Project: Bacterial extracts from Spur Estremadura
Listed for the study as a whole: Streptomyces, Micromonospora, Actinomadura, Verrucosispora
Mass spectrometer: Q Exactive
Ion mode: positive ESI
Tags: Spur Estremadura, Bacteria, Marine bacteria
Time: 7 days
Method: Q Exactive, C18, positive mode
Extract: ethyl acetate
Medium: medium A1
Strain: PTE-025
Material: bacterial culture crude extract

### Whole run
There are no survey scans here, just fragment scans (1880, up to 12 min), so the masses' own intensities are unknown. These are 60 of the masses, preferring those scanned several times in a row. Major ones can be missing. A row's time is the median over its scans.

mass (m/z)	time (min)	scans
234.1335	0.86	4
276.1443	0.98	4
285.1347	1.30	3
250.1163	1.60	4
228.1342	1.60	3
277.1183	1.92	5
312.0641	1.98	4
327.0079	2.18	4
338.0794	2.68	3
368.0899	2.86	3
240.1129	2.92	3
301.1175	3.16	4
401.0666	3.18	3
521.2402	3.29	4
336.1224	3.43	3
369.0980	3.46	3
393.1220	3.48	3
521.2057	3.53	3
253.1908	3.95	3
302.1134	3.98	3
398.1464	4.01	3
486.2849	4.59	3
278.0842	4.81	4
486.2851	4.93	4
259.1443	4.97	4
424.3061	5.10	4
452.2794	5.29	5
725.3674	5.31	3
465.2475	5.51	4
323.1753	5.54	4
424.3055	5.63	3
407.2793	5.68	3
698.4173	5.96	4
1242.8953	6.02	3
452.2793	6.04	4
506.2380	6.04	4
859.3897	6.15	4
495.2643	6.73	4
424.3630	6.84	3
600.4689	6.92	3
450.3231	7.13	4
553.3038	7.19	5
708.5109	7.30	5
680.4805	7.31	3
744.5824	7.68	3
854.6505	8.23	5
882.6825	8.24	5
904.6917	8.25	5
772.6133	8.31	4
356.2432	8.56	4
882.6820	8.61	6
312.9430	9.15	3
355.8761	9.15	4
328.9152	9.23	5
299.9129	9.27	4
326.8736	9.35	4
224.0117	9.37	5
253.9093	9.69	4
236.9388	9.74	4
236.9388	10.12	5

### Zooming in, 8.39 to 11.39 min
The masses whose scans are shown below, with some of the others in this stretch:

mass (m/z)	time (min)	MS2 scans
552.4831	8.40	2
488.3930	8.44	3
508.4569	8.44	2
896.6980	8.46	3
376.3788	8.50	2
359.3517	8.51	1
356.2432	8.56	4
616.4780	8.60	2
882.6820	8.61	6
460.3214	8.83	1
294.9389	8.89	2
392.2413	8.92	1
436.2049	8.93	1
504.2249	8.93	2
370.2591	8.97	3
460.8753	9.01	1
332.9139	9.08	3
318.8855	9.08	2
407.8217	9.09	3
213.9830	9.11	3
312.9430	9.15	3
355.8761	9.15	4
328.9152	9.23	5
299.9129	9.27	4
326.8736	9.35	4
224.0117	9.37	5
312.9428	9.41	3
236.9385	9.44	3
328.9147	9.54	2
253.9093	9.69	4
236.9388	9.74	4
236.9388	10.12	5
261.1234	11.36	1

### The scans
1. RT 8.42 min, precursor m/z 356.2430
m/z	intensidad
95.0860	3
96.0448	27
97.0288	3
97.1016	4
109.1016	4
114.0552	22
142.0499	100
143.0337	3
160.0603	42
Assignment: Likely formula C19H33NO5 ([M+H]+, ion C19H34NO5+). (p = 0.85). Likely class: Carboxylic acids and derivatives.
Assigned peaks: 96.0448 = C5H6NO+; 109.1016 = C8H13+; 114.0552 = C5H8NO2+; 142.0499 = C6H8NO3+; 160.0603 = C6H10NO4+

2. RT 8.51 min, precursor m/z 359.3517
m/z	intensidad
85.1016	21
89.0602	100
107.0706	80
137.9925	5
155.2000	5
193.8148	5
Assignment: Likely formula C22H46O3 ([M+H]+, ion C22H47O3+). (p = 0.97).
Assigned peaks: 85.1016 = C6H13+; 107.0706 = C4H11O3+
Structure candidates for C22H46O3 [M+H]+, most likely first: 2-(2-octadecoxyethoxy)ethanol, CCCCCCCCCCCCCCCCCCOCCOCCO: 0.42; 2-[2-(16-methylheptadecoxy)ethoxy]ethanol, CC(C)CCCCCCCCCCCCCCCOCCOCCO: 0.06; not listed: 0.52

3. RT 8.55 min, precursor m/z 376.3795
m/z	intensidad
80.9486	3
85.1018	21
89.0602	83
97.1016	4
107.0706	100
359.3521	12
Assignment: Appears at about the same time as scan 2, and the two masses fit one molecule, C22H46O3, as [M+H]+ there and [M+NH4]+ here. So this ion is probably C22H50NO3+.
Assigned peaks: 85.1018 = C6H13+; 107.0706 = C4H11O3+; 359.3521 = C22H47O3+ (NH3 lost)
Structure candidates for C22H46O3 [M+NH4]+, most likely first: 2-(2-octadecoxyethoxy)ethanol, CCCCCCCCCCCCCCCCCCOCCOCCO: 0.42; 2-[2-(16-methylheptadecoxy)ethoxy]ethanol, CC(C)CCCCCCCCCCCCCCCOCCOCCO: 0.16; not listed: 0.42

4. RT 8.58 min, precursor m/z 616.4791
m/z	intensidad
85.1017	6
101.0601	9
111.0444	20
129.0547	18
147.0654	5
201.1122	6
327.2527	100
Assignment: Likely formula C34H62O8 ([M+NH4]+, ion C34H66NO8+). (p = 0.98). Likely class: Fatty Acyls.
Assigned peaks: 85.1017 = C6H13+; 101.0601 = C5H9O2+; 111.0444 = C6H7O2+; 129.0547 = C6H9O3+; 147.0654 = C6H11O4+; 201.1122 = C10H17O4+; 327.2527 = C19H35O4+

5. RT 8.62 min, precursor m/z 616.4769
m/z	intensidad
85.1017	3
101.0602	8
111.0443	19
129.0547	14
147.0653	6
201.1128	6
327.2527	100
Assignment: Likely formula C34H62O8 ([M+NH4]+, ion C34H66NO8+). (p = 0.98). Likely class: Fatty Acyls.
Assigned peaks: 101.0602 = C5H9O2+; 111.0443 = C6H7O2+; 129.0547 = C6H9O3+; 147.0653 = C6H11O4+; 201.1128 = C10H17O4+; 327.2527 = C19H35O4+

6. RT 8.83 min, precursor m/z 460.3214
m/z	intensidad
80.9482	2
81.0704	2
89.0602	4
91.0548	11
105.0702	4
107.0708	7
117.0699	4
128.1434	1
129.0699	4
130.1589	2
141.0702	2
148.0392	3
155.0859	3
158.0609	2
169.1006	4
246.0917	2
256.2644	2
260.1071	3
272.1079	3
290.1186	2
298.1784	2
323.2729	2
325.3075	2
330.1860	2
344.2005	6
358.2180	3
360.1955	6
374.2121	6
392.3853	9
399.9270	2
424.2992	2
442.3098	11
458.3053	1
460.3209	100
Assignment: Best ion formula, uncertain: C31H42NO2+. (p = 0.57).
Assigned peaks: 81.0704 = C6H9+; 91.0548 = C7H7+; 105.0702 = C8H9+; 117.0699 = C9H9+; 128.1434 = C8H18N+; 129.0699 = C10H9+; 130.1589 = C8H20N+; 141.0702 = C11H9+; 148.0392 = C8H6NO2+; 155.0859 = C12H11+; 158.0609 = C10H8NO+; 169.1006 = C13H13+; 246.0917 = C17H12NO+; 256.2644 = C16H34NO+; 260.1071 = C18H14NO+; 290.1186 = C19H16NO2+; 323.2729 = C24H35+; 330.1860 = C23H24NO+; 344.2005 = C24H26NO+; 358.2180 = C25H28NO+; 360.1955 = C24H26NO2+; 374.2121 = C25H28NO2+ (C6H14 lost); 424.2992 = C31H38N+ (2 H2O lost); 442.3098 = C31H40NO+ (H2O lost); 460.3209 = C31H42NO2+ (precursor)

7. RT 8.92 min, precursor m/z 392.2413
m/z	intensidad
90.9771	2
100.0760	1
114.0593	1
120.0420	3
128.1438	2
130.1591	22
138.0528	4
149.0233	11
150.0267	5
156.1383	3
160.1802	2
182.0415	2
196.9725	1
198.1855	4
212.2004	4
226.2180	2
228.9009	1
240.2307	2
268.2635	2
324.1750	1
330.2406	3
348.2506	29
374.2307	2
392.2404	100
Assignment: Best ion formula, uncertain: C20H35NNaO5+. (p = 0.61).
Assigned peaks: 100.0760 = C5H10NO+; 120.0420 = C5H7NNaO+; 128.1438 = C8H18N+; 130.1591 = C8H20N+; 138.0528 = C5H9NNaO2+; 149.0233 = C8H5O3+; 156.1383 = C9H18NO+; 182.0415 = C6H9NNaO4+; 198.1855 = C12H24NO+; 212.2004 = C13H26NO+; 226.2180 = C14H28NO+; 268.2635 = C17H34NO+; 330.2406 = C19H33NNaO2+ (CH2O3 lost); 348.2506 = C19H35NNaO3+ (CO2 lost); 374.2307 = C20H33NNaO4+ (H2O lost); 392.2404 = C20H35NNaO5+ (precursor)

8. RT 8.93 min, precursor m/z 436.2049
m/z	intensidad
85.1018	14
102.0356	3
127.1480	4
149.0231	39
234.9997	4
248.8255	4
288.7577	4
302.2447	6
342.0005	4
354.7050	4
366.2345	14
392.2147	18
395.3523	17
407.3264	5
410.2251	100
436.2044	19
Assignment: Mass differences fit CO2 to 392.2147. Low-mass fragments fit 85.1018 C6H13+.

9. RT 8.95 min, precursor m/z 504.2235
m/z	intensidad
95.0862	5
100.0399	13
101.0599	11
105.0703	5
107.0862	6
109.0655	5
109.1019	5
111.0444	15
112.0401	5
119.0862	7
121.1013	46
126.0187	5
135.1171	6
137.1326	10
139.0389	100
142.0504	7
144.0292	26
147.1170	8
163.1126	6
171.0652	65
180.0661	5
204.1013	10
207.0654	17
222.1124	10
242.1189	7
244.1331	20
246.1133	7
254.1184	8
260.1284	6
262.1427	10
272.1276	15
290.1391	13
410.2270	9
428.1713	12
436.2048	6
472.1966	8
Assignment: Likely formula C26H33NO9 ([M+H]+, ion C26H34NO9+). (p = 0.70).
Assigned peaks: 95.0862 = C7H11+; 100.0399 = C4H6NO2+; 101.0599 = C5H9O2+; 105.0703 = C8H9+; 107.0862 = C8H11+; 109.0655 = C7H9O+; 109.1019 = C8H13+; 111.0444 = C6H7O2+; 112.0401 = C5H6NO2+; 119.0862 = C9H11+; 121.1013 = C9H13+; 126.0187 = C5H4NO3+; 135.1171 = C10H15+; 137.1326 = C10H17+; 139.0389 = C7H7O3+; 142.0504 = C6H8NO3+; 144.0292 = C5H6NO4+; 147.1170 = C11H15+; 163.1126 = C11H15O+; 171.0652 = C8H11O4+; 180.0661 = C9H10NO3+; 204.1013 = C12H14NO2+; 207.0654 = C11H11O4+; 222.1124 = C12H16NO3+; 242.1189 = C15H16NO2+; 244.1331 = C15H18NO2+; 246.1133 = C14H16NO3+; 254.1184 = C16H16NO2+; 260.1284 = C15H18NO3+; 262.1427 = C15H20NO3+; 272.1276 = C16H18NO3+; 290.1391 = C16H20NO4+; 428.1713 = C23H26NO7+ (C3H8O2 lost); 472.1966 = C25H30NO8+ (CH4O lost)
Structure candidates for C26H33NO9 [M+H]+, most likely first: Antibiotic BU-2313 B, COC(=O)C1C(C)OC2(C)CC(=O)C3OC12OC(C(C)C=C(C)C=CC(O)=C1C(=O)CNC1=O)C3C: 0.10; COC(=O)C1C(C)OC2C(C)C(=O)C3OC21OC(C(C)C=C(C)C=CC(O)=C1C(=O)CNC1=O)C3C: 0.10; COC(=O)C(C)C1OC12CC(=O)C1OC2(C)OC(C(C)C=C(C)C=CC(=O)C2=C(O)NCC2=O)C1C: 0.05; not listed: 0.75

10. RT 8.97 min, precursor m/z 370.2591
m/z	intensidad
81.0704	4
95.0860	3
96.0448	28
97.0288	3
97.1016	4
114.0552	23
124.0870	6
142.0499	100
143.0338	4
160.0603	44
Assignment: Likely formula C20H35NO5 ([M+H]+, ion C20H36NO5+). (p = 0.84).
Assigned peaks: 96.0448 = C5H6NO+; 97.1016 = C7H13+; 114.0552 = C5H8NO2+; 142.0499 = C6H8NO3+; 143.0338 = C6H7O4+; 160.0603 = C6H10NO4+

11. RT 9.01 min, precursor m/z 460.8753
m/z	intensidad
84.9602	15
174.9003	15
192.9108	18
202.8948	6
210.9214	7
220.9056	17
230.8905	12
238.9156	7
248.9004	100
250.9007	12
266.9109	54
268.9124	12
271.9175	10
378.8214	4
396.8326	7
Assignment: Likely inorganic or metal-containing ion. (p = 0.80)

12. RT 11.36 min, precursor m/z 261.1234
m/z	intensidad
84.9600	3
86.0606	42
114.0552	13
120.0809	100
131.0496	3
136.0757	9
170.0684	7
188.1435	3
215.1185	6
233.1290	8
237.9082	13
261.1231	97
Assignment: Tentatively cyclo(Phe-4-Hyp), O=C1C(Cc2ccccc2)N=C(O)C2CC(O)CN12 or a related isomer (C14H16N2O3, [M+H]+). (p = 0.59). Likely class: Carboxylic acids and derivatives.
Assigned peaks: 86.0606 = C4H8NO+; 114.0552 = C5H8NO2+; 120.0809 = C8H10N+; 136.0757 = C8H10NO+; 215.1185 = C13H15N2O+ (CH2O2 lost); 233.1290 = C13H17N2O2+ (CO lost); 261.1231 = C14H17N2O3+ (precursor)
Structure candidates for C14H16N2O3 [M+H]+, most likely first: cyclo(Phe-4-Hyp), O=C1C(Cc2ccccc2)N=C(O)C2CC(O)CN12: 0.36; cyclo(-L-Phe-D-6-Hyp), O=C1C(Cc2ccccc2)N=C(O)C2(O)CCCN12: 0.10; not listed: 0.54

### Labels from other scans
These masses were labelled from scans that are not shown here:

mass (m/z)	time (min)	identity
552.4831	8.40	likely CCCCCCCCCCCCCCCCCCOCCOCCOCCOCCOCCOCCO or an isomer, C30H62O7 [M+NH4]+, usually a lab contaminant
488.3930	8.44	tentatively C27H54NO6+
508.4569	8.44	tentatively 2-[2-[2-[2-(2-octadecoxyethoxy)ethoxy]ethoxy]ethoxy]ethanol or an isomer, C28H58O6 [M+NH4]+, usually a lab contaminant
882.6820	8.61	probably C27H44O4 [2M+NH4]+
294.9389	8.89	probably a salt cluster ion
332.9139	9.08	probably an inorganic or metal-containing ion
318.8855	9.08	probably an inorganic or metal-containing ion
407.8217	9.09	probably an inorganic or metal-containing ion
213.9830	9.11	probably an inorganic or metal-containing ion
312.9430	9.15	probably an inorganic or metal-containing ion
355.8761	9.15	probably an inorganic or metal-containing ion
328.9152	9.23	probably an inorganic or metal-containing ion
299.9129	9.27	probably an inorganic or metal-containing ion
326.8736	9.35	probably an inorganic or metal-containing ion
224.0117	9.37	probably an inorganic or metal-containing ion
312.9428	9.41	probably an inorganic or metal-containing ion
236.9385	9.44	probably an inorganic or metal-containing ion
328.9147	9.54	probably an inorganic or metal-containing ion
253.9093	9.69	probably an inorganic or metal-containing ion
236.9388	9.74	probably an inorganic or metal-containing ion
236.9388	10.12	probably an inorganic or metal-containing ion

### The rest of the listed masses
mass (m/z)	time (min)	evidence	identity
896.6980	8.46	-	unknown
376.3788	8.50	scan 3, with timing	probably [M+NH4]+ of the molecule that gives 359.3517 (C22H46O3)
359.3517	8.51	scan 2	probably C22H46O3 [M+H]+
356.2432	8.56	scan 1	probably C19H33NO5 [M+H]+
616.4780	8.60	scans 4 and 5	probably C34H62O8 [M+NH4]+
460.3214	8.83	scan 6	tentatively C31H42NO2+
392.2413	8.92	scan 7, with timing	probably [M+Na]+ of the molecule that gives 370.2591 (C20H35NO5)
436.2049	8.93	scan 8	unknown
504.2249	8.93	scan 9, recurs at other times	probably C26H33NO9 [M+H]+ (perhaps background, or a peak's tail)
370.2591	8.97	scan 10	probably C20H35NO5 [M+H]+
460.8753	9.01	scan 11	probably an inorganic or metal-containing ion
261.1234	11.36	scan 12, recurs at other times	tentatively cyclo(Phe-4-Hyp) or an isomer, C14H16N2O3 [M+H]+ (perhaps background, or a peak's tail)

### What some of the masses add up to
- At 8.51 min, 2 masses probably come from one molecule, C22H46O3: 359.3517 [M+H]+ and 376.3788 [M+NH4]+.
- At 8.97 min, 2 masses probably come from one molecule, C20H35NO5: 370.2591 [M+H]+ and 392.2413 [M+Na]+.